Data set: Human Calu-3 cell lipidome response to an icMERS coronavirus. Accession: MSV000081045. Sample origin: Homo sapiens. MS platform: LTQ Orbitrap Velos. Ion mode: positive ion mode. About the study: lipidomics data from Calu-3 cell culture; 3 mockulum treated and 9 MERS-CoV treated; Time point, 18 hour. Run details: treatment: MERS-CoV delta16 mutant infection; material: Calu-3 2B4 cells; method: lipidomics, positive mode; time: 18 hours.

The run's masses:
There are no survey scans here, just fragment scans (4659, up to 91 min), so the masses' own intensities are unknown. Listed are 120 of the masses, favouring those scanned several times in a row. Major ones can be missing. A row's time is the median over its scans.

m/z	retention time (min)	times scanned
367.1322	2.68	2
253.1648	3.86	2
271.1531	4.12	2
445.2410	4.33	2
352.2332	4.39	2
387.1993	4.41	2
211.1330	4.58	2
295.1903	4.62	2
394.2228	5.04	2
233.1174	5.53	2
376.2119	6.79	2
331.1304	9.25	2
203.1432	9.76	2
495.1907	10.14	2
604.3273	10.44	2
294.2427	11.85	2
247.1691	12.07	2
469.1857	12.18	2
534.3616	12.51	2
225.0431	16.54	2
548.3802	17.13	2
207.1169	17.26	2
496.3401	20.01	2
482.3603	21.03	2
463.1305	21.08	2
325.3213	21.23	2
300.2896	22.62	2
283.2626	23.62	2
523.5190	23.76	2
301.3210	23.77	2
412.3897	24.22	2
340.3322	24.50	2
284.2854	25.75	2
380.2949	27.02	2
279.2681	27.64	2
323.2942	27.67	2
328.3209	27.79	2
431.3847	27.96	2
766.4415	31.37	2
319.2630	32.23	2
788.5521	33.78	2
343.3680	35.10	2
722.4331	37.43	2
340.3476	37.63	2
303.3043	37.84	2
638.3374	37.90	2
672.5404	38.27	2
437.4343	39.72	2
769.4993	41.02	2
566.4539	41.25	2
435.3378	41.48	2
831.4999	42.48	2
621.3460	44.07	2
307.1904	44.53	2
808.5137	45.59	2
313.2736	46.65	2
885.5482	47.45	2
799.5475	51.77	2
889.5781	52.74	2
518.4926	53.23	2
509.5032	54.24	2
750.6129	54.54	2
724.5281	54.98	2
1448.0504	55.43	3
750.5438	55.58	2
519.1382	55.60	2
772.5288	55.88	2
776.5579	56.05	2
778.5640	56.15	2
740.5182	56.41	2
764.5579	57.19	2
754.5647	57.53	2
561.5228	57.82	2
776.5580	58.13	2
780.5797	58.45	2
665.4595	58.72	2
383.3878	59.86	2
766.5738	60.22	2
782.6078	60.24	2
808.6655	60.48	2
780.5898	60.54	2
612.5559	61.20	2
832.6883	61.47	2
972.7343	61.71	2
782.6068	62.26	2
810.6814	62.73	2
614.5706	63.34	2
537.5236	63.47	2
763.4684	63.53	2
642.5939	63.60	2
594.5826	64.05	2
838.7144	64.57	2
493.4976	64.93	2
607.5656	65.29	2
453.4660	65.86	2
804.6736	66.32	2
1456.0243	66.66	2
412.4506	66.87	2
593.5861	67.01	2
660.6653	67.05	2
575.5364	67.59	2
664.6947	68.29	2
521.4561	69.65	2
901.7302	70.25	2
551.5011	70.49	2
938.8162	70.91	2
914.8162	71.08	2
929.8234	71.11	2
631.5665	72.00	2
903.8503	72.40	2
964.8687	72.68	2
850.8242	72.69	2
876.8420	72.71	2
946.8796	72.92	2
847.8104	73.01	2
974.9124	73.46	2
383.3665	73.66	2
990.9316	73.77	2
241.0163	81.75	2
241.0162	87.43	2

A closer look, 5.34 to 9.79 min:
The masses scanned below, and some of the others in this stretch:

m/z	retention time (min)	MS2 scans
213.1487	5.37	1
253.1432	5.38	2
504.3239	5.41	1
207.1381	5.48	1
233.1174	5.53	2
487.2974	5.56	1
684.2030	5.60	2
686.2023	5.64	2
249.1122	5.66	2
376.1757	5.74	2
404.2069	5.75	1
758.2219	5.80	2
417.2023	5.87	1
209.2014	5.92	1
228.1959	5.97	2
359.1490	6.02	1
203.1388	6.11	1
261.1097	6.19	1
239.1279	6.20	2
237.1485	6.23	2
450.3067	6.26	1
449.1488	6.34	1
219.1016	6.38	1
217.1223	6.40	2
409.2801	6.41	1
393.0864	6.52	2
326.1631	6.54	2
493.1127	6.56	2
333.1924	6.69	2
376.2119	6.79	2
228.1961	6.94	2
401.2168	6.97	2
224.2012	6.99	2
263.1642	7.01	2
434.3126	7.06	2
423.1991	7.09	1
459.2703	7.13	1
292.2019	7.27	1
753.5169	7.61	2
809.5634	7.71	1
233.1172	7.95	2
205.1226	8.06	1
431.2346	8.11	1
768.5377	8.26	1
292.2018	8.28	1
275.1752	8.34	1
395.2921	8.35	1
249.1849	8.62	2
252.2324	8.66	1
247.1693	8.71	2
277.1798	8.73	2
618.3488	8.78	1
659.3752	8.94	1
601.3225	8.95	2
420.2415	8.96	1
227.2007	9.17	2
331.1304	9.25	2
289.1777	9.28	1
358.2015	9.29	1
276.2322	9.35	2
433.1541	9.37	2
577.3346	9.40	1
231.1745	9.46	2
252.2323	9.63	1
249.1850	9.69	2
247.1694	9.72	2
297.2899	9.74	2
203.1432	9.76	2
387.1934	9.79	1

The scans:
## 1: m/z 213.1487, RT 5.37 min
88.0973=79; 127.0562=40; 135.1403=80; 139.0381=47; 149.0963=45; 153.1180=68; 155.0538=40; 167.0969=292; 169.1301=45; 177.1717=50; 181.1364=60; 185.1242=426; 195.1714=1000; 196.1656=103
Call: Ion formula C12H21O3+; adduct and structure open. This scan alone may not settle the call. Much of the strong signal is not assigned to this ion.

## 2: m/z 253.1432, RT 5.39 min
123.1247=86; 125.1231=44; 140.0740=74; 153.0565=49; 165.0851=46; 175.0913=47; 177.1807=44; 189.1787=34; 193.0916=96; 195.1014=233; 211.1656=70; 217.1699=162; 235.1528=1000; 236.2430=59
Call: Ion formula C14H21O4+; adduct and structure open. This scan alone may not settle the call. Much of the strong signal is not assigned to this ion.

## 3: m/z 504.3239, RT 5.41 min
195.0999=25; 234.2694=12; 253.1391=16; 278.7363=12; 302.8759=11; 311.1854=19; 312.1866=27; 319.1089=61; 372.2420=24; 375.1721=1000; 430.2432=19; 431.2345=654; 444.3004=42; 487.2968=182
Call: Tentative composition C29H47NO4P+.
Candidates for C29H43O4P [M+NH4]+, with the chance of each: CC(C)(C)c1cc2c(c(C(C)(C)C)c1)OP(=O)(O)Oc1c(cc(C(C)(C)C)cc1C(C)(C)C)C2 (0.47) | something else (0.53)
Peak formulas, by exact mass: m/z 319.1089 C17H20O4P+ | m/z 375.1721 C21H28O4P+ | m/z 431.2345 C25H36O4P+ | m/z 487.2968 C29H44O4P+

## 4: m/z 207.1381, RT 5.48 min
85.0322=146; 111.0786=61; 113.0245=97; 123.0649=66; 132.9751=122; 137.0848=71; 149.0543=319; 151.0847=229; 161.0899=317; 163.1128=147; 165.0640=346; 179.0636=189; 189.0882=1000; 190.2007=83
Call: Ion formula C13H19O2+; adduct and structure open. This scan alone may not settle the call. Much of the strong signal is not assigned to this ion.

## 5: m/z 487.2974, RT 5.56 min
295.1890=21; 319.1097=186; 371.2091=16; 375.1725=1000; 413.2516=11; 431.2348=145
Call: [M+H]+ of C29H43O4P; best candidate, uncertain: CC(C)(C)c1cc2c(c(C(C)(C)C)c1)OP(=O)(O)Oc1c(cc(C(C)(C)C)cc1C(C)(C)C)C2. Class: Organic phosphoric acids and derivatives.
Candidates for C29H43O4P [M+H]+, with the chance of each: CC(C)(C)c1cc2c(c(C(C)(C)C)c1)OP(=O)(O)Oc1c(cc(C(C)(C)C)cc1C(C)(C)C)C2 (0.52) | CC(C)(C)c1ccc2c(C(C)(C)C)c1Cc1c(C(C)(C)C)ccc(c1C(C)(C)C)OP(=O)(O)O2 (0.04) | COP1(=O)Oc2c(cc(C(C)(C)C)cc2C(C)(C)C)-c2cc(C(C)(C)C)cc(C(C)(C)C)c2O1 (0.04) | CC(C)(C)c1cc2c(c(C(C)(C)C)c1)Cc1c(cc(C(C)(C)C)cc1C(C)(C)C)OP(=O)(O)O2 (0.04) | something else (0.36)
Peak formulas, by exact mass: m/z 319.1097 C17H20O4P+ | m/z 375.1725 C21H28O4P+ | m/z 431.2348 C25H36O4P+

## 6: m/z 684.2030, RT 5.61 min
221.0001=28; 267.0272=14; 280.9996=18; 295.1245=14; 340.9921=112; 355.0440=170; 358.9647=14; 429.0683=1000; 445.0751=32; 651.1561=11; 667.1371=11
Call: Reads as siloxane background ion. This scan alone may not settle the call.

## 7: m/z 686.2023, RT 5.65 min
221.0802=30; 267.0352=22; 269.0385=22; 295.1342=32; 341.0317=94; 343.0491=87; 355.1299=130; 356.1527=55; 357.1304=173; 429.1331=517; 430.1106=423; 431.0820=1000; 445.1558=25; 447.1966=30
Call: Reads as siloxane background ion. This scan alone may not settle the call.

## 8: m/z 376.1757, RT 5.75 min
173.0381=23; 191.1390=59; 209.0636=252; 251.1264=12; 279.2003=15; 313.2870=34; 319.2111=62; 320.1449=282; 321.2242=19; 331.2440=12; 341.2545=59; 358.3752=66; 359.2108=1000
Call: Tentative composition C20H26NO6+. This scan alone may not settle the call. Much of the strong signal is not assigned to this ion.

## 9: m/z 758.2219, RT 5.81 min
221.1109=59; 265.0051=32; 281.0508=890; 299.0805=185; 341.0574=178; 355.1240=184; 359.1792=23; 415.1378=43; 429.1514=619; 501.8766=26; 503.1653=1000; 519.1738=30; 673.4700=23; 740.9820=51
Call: Reads as siloxane background ion. This scan alone may not settle the call.

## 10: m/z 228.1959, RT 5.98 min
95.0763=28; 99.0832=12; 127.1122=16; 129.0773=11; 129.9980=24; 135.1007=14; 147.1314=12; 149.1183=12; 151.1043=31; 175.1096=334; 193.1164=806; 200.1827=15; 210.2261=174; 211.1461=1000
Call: Tentative composition C13H26NO2+. This scan alone may not settle the call. Much of the strong signal is not assigned to this ion.

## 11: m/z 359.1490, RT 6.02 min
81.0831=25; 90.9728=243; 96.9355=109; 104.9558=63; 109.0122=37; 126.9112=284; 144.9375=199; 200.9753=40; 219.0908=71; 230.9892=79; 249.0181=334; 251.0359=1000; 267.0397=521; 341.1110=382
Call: Tentative composition C20H23O6+. This scan alone may not settle the call. Much of the strong signal is not assigned to this ion.

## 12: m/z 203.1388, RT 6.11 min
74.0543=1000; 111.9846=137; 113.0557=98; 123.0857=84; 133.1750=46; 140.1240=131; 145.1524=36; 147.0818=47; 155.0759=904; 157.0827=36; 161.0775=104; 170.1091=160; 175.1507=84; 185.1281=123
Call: Tentative composition C9H19N2O3+. This scan alone may not settle the call. Much of the strong signal is not assigned to this ion.

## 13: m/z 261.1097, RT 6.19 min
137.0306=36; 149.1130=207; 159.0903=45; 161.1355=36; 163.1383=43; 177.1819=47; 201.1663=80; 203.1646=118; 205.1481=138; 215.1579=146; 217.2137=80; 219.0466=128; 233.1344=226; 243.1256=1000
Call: Ion formula C13H18NaO4+; adduct and structure open. This ion alone may not settle the call. Much of the strong signal is not assigned to this ion.

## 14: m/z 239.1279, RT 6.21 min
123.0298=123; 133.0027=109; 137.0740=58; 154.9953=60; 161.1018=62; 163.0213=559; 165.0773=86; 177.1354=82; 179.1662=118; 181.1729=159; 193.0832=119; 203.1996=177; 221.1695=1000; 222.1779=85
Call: Ion formula C13H19O4+; adduct and structure open. This scan alone may not settle the call. Much of the strong signal is not assigned to this ion.

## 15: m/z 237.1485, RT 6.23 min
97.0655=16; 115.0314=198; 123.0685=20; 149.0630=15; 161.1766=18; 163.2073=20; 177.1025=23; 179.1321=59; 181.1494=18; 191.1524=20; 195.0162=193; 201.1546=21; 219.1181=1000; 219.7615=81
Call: Ion formula C14H21O3+; adduct and structure open. This scan alone may not settle the call. Much of the strong signal is not assigned to this ion.

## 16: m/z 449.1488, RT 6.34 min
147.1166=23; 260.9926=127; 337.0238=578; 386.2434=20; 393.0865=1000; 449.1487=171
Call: Tentative composition C19H31O8P2+. This scan alone may not settle the call.
Candidates for C19H30O8P2 [M+H]+, with the chance of each: CC(C)(C)c1ccc(OP2(=O)OCC3(COP(=O)(O)OC3)CO2)c(C(C)(C)C)c1 (0.32) | something else (0.68)
Peak formulas, by exact mass: m/z 260.9926 C5H11O8P2+ | m/z 337.0238 C11H15O8P2+ | m/z 393.0865 C15H23O8P2+ | m/z 449.1487 C19H31O8P2+ precursor

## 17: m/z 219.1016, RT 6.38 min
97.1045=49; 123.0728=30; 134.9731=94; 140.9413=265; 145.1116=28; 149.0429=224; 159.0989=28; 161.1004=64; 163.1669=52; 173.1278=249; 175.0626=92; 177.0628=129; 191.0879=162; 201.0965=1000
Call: Ion formula C13H15O3+; adduct and structure open. This scan alone may not settle the call. Much of the strong signal is not assigned to this ion.

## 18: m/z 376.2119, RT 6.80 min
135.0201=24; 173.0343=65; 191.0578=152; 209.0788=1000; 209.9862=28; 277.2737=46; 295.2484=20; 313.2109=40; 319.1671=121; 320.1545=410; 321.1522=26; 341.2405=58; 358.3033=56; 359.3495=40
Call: Ion formula C21H30NO5+; adduct and structure open. This scan alone may not settle the call.

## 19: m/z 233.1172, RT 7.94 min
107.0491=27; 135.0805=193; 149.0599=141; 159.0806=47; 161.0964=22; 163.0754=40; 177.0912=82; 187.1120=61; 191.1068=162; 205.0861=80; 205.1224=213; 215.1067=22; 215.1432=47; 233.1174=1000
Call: Ion formula C14H17O3+; adduct and structure open.
Peak formulas, by exact mass: m/z 107.0491 C7H7O+ | m/z 135.0805 C9H11O+ | m/z 149.0599 C9H9O2+ | m/z 159.0806 C11H11O+ | m/z 161.0964 C11H13O+ | m/z 163.0754 C10H11O2+ | m/z 177.0912 C11H13O2+ | m/z 187.1120 C13H15O+ | m/z 191.1068 C12H15O2+ | m/z 205.0861 C12H13O3+ | m/z 205.1224 C13H17O2+ | m/z 215.1067 C14H15O2+ | m/z 233.1174 C14H17O3+ precursor

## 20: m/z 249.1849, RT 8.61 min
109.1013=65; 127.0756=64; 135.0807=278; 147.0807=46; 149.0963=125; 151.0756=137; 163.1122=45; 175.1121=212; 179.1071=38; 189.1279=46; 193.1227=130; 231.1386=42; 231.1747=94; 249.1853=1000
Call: Ion formula C16H25O2+; adduct and structure open.
Peak formulas, by exact mass: m/z 109.1013 C8H13+ | m/z 127.0756 C7H11O2+ | m/z 135.0807 C9H11O+ | m/z 147.0807 C10H11O+ | m/z 149.0963 C10H13O+ | m/z 151.0756 C9H11O2+ | m/z 163.1122 C11H15O+ | m/z 175.1121 C12H15O+ | m/z 179.1071 C11H15O2+ | m/z 189.1279 C13H17O+ | m/z 193.1227 C12H17O2+ | m/z 231.1747 C16H23O+ | m/z 249.1853 C16H25O2+ precursor

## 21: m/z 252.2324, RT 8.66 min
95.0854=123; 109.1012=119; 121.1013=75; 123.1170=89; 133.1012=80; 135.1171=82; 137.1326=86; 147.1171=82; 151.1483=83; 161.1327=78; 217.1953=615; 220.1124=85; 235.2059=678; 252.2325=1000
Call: Ion formula C16H30NO+; adduct and structure open. Class: Fatty Acyls.
Peak formulas, by exact mass: m/z 95.0854 C7H11+ | m/z 109.1012 C8H13+ | m/z 121.1013 C9H13+ | m/z 123.1170 C9H15+ | m/z 133.1012 C10H13+ | m/z 135.1171 C10H15+ | m/z 137.1326 C10H17+ | m/z 151.1483 C11H19+ | m/z 217.1953 C16H25+ | m/z 235.2059 C16H27O+ | m/z 252.2325 C16H30NO+ precursor

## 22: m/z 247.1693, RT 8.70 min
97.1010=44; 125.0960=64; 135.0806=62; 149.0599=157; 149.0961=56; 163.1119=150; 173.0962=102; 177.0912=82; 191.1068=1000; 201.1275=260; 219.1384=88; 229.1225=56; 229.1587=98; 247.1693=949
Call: Ion formula C16H23O2+; adduct and structure open.
Peak formulas, by exact mass: m/z 97.1010 C7H13+ | m/z 125.0960 C8H13O+ | m/z 135.0806 C9H11O+ | m/z 149.0599 C9H9O2+ | m/z 149.0961 C10H13O+ | m/z 163.1119 C11H15O+ | m/z 173.0962 C12H13O+ | m/z 177.0912 C11H13O2+ | m/z 191.1068 C12H15O2+ | m/z 201.1275 C14H17O+ | m/z 219.1384 C14H19O2+ | m/z 229.1587 C16H21O+ | m/z 247.1693 C16H23O2+ precursor

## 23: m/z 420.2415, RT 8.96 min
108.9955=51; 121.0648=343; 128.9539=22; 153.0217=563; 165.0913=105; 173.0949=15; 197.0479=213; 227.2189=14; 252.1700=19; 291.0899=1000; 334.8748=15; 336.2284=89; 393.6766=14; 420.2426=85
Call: Ion C20H38NO6S+, likely [M+NH4]+ of C20H34O6S; structure open. Class: Benzene and substituted derivatives.
Candidates for C20H34O6S [M+NH4]+, with the chance of each: entsufon, CC(C)(C)CC(C)(C)c1ccc(OCCOCCOCCS(=O)(=O)O)cc1 (0.59) | something else (0.41)
Peak formulas, by exact mass: m/z 108.9955 C2H5O3S+ | m/z 121.0648 C8H9O+ | m/z 153.0217 C4H9O4S+ | m/z 165.0913 C10H13O2+ | m/z 197.0479 C6H13O5S+ | m/z 291.0899 C12H19O6S+ | m/z 420.2426 C20H38NO6S+ precursor

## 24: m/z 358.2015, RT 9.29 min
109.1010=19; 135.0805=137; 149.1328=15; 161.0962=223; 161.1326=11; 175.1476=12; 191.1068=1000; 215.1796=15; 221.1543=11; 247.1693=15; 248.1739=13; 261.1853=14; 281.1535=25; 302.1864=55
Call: Ion formula C21H28NO4+; adduct and structure open. Class: Benzene and substituted derivatives.
Peak formulas, by exact mass: m/z 135.0805 C9H11O+ | m/z 161.0962 C11H13O+ | m/z 191.1068 C12H15O2+

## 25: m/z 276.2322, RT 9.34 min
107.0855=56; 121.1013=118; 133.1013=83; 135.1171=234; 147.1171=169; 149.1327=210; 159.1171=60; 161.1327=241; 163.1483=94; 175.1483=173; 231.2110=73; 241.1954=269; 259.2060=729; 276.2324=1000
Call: Ion formula C18H30NO+; adduct and structure open.
Peak formulas, by exact mass: m/z 107.0855 C8H11+ | m/z 121.1013 C9H13+ | m/z 133.1013 C10H13+ | m/z 135.1171 C10H15+ | m/z 147.1171 C11H15+ | m/z 149.1327 C11H17+ | m/z 159.1171 C12H15+ | m/z 161.1327 C12H17+ | m/z 163.1483 C12H19+ | m/z 175.1483 C13H19+ | m/z 231.2110 C17H27+ | m/z 241.1954 C18H25+ | m/z 259.2060 C18H27O+ | m/z 276.2324 C18H30NO+ precursor

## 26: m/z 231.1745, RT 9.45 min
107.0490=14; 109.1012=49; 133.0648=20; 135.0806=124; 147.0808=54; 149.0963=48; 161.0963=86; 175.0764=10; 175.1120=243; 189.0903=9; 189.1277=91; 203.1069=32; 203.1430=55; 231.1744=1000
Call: Ion formula C16H23O+; adduct and structure open.
Peak formulas, by exact mass: m/z 107.0490 C7H7O+ | m/z 109.1012 C8H13+ | m/z 133.0648 C9H9O+ | m/z 135.0806 C9H11O+ | m/z 147.0808 C10H11O+ | m/z 149.0963 C10H13O+ | m/z 161.0963 C11H13O+ | m/z 175.1120 C12H15O+ | m/z 189.1277 C13H17O+ | m/z 203.1430 C14H19O+ | m/z 231.1744 C16H23O+ precursor

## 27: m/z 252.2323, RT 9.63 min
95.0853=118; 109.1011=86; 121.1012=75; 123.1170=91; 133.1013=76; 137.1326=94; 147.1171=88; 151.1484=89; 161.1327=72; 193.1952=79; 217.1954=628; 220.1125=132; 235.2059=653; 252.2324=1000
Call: Ion formula C16H30NO+; adduct and structure open. Class: Fatty Acyls.
Peak formulas, by exact mass: m/z 95.0853 C7H11+ | m/z 109.1011 C8H13+ | m/z 121.1012 C9H13+ | m/z 123.1170 C9H15+ | m/z 133.1013 C10H13+ | m/z 137.1326 C10H17+ | m/z 151.1484 C11H19+ | m/z 193.1952 C14H25+ | m/z 217.1954 C16H25+ | m/z 235.2059 C16H27O+ | m/z 252.2324 C16H30NO+ precursor

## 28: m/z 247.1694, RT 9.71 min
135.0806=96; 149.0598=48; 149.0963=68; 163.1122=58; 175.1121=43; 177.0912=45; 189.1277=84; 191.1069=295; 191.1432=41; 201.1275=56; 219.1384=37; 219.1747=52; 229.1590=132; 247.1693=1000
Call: Ion formula C16H23O2+; adduct and structure open.
Peak formulas, by exact mass: m/z 135.0806 C9H11O+ | m/z 149.0598 C9H9O2+ | m/z 149.0963 C10H13O+ | m/z 163.1122 C11H15O+ | m/z 175.1121 C12H15O+ | m/z 177.0912 C11H13O2+ | m/z 189.1277 C13H17O+ | m/z 191.1069 C12H15O2+ | m/z 191.1432 C13H19O+ | m/z 201.1275 C14H17O+ | m/z 219.1384 C14H19O2+ | m/z 219.1747 C15H23O+ | m/z 229.1590 C16H21O+ | m/z 247.1693 C16H23O2+ precursor

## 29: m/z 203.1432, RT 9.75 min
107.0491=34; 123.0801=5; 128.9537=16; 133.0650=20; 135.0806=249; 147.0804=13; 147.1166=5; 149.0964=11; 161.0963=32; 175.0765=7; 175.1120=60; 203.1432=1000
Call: Ion formula C14H19O+; adduct and structure open.
Peak formulas, by exact mass: m/z 107.0491 C7H7O+ | m/z 133.0650 C9H9O+ | m/z 135.0806 C9H11O+ | m/z 147.0804 C10H11O+ | m/z 149.0964 C10H13O+ | m/z 161.0963 C11H13O+ | m/z 175.1120 C12H15O+ | m/z 203.1432 C14H19O+ precursor

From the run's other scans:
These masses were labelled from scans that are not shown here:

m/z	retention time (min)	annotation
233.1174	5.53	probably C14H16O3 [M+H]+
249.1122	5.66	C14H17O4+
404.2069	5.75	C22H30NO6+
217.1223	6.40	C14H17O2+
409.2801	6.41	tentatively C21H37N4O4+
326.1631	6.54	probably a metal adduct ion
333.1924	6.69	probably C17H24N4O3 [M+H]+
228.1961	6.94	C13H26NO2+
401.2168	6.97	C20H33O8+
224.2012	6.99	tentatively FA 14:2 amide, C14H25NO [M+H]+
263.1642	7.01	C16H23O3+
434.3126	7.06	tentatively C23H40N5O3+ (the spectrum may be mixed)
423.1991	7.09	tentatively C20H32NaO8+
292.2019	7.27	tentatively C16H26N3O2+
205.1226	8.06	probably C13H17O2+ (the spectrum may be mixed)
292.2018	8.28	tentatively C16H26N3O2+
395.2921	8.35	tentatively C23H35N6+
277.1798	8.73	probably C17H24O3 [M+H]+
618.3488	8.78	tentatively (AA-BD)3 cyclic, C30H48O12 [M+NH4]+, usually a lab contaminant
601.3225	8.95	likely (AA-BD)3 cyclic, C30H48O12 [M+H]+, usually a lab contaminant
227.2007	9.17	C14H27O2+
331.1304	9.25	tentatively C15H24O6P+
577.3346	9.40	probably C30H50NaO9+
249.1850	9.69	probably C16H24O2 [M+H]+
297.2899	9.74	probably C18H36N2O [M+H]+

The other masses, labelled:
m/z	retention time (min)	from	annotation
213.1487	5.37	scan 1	probably C12H21O3+ (the spectrum may be mixed)
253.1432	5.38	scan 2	probably C14H21O4+ (the spectrum may be mixed)
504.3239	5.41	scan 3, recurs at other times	tentatively C29H47NO4P+ (perhaps background, or a peak's tail)
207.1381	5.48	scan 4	probably C13H19O2+ (the spectrum may be mixed)
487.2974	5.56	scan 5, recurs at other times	tentatively CC(C)(C)c1cc2c(c(C(C)(C)C)c1)OP(=O)(O)Oc1c(cc(C(C)(C)C)cc1C(C)(C)C)C2, C29H43O4P [M+H]+, usually a lab contaminant (perhaps background, or a peak's tail)
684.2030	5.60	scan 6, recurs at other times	probably a siloxane background ion (perhaps background, or a peak's tail)
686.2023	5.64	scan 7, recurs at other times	probably a siloxane background ion (perhaps background, or a peak's tail)
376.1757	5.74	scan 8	tentatively C20H26NO6+ (the spectrum may be mixed)
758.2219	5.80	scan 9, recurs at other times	probably a siloxane background ion (perhaps background, or a peak's tail)
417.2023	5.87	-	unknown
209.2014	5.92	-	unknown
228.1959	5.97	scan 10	tentatively C13H26NO2+ (the spectrum may be mixed)
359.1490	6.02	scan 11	tentatively C20H23O6+ (the spectrum may be mixed)
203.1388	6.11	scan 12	tentatively C9H19N2O3+ (the spectrum may be mixed)
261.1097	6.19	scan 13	probably C13H18NaO4+ (the spectrum may be mixed)
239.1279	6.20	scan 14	probably C13H19O4+ (the spectrum may be mixed)
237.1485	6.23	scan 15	probably C14H21O3+ (the spectrum may be mixed)
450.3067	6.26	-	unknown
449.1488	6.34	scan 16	tentatively C19H31O8P2+
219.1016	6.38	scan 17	probably C13H15O3+ (the spectrum may be mixed)
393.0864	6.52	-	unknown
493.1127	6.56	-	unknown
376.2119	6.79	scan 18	probably C21H30NO5+
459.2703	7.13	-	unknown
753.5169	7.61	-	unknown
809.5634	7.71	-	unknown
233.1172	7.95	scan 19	C14H17O3+
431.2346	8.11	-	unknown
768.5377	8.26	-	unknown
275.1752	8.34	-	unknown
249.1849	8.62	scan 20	C16H25O2+
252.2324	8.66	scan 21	C16H30NO+
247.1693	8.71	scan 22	C16H23O2+
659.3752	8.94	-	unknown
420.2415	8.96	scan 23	probably C20H34O6S [M+NH4]+
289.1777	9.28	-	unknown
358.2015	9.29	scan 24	C21H28NO4+
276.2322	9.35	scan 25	C18H30NO+
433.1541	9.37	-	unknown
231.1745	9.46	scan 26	C16H23O+
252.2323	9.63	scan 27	C16H30NO+
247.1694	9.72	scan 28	C16H23O2+
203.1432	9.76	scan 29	C14H19O+
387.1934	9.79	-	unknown